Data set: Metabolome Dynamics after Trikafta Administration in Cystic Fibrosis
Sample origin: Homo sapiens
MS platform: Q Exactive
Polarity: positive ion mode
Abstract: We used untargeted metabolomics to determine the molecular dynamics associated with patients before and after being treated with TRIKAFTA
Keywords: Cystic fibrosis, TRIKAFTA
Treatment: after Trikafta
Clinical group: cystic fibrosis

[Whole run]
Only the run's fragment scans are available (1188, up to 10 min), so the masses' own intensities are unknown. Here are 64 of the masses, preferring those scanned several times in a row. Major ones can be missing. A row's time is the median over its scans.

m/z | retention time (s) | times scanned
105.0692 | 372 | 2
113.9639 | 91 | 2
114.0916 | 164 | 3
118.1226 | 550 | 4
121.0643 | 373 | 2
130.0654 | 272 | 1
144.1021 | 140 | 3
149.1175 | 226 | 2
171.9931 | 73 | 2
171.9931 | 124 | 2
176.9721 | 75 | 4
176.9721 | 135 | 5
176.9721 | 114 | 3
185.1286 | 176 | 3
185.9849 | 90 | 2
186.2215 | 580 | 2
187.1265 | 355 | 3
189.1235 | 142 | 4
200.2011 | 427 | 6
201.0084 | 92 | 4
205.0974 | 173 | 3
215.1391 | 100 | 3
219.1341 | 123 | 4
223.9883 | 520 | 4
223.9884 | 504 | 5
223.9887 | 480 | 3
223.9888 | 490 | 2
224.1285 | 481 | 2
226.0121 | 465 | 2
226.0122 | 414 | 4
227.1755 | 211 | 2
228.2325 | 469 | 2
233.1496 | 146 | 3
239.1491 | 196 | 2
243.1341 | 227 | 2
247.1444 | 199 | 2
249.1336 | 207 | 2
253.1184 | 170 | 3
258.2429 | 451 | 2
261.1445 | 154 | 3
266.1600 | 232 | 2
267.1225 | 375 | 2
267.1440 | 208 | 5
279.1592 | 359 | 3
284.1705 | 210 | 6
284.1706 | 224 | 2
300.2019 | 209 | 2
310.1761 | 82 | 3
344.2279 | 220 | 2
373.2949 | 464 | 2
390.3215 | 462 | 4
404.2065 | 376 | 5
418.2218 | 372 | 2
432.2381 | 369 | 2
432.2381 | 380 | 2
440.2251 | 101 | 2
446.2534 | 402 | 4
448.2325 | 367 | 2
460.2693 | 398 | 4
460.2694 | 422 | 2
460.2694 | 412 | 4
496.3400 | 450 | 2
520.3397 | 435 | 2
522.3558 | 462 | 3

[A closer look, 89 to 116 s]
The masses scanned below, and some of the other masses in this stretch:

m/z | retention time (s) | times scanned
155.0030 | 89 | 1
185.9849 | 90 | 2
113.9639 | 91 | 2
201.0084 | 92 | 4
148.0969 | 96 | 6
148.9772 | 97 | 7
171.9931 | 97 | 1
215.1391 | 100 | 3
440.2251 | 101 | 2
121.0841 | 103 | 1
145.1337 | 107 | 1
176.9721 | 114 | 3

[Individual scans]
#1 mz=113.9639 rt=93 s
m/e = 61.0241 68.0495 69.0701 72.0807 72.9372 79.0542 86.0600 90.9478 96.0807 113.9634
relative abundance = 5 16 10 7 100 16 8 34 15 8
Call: Reads as iron adduct ion (FeC2H4NO+). Estimated probability 0.97.

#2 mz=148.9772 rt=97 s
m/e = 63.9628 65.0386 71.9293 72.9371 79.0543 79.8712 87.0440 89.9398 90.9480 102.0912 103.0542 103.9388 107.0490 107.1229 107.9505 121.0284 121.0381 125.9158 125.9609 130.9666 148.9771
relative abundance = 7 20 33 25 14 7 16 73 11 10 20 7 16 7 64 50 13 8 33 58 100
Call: Reads as inorganic or metal-containing ion. Estimated probability 0.80.

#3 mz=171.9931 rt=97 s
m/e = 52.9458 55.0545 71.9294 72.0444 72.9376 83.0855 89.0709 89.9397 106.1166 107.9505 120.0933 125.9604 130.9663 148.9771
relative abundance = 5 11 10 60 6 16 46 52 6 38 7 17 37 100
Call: Reads as inorganic or metal-containing ion. Estimated probability 0.80.

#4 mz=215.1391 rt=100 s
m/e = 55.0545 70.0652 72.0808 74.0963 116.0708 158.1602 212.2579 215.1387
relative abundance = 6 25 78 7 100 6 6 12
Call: Likely Valylproline, CC(C)C(N)C(=O)N1CCCC1C(=O)O or a close isomer (C10H18N2O3, [M+H]+). Estimated probability 0.76. Class: Carboxylic acids and derivatives.
Assigned peaks:
m/z 55.0545 C4H7+
m/z 70.0652 C4H8N+
m/z 72.0808 C4H10N+
m/z 74.0963 C4H12N+
m/z 116.0708 C5H10NO2+ (C5H9NO lost)
m/z 215.1387 C10H19N2O3+ (precursor)

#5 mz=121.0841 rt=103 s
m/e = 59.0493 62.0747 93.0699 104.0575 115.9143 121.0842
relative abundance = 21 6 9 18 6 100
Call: Ion formula probably C8H10N+. The selected precursor is its M+1 isotope peak.

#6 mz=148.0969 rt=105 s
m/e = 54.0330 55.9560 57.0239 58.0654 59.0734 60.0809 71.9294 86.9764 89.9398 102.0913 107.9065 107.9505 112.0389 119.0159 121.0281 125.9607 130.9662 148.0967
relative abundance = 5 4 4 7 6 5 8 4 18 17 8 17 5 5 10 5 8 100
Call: Ion formula C6H14NO3+; adduct and structure open. A better scan would help confirm this.

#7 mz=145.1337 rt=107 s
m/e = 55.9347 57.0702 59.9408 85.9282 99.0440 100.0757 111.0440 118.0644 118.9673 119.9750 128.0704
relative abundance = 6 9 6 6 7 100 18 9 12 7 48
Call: Likely formula C7H16N2O ([M+H]+, ion C7H17N2O+). Estimated probability 0.79.
Assigned peaks:
m/z 57.0702 C4H9+ (C3H8N2O lost)
m/z 100.0757 C5H10NO+ (C2H7N lost)

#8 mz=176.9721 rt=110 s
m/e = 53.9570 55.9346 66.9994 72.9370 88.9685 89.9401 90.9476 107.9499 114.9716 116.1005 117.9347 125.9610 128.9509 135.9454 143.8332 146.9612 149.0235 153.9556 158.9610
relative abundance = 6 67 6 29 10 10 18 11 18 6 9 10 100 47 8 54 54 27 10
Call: Reads as inorganic or metal-containing ion. Estimated probability 0.80.

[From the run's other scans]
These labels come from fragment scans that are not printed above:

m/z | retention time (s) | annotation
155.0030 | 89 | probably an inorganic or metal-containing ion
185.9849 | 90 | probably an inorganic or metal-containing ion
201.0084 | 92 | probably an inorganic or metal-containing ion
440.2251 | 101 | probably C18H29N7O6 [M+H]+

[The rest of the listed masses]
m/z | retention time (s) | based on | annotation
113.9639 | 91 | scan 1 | probably an iron adduct ion
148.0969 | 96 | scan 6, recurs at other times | probably C6H14NO3+ (perhaps background, or a peak's tail)
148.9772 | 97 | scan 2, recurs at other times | probably an inorganic or metal-containing ion (perhaps background, or a peak's tail)
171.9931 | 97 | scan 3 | probably an inorganic or metal-containing ion
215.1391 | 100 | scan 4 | likely Valylproline or an isomer, C10H18N2O3 [M+H]+
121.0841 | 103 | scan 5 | perhaps an isotope peak of C8H10N+
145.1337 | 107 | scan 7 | probably C7H16N2O [M+H]+
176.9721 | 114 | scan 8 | probably an inorganic or metal-containing ion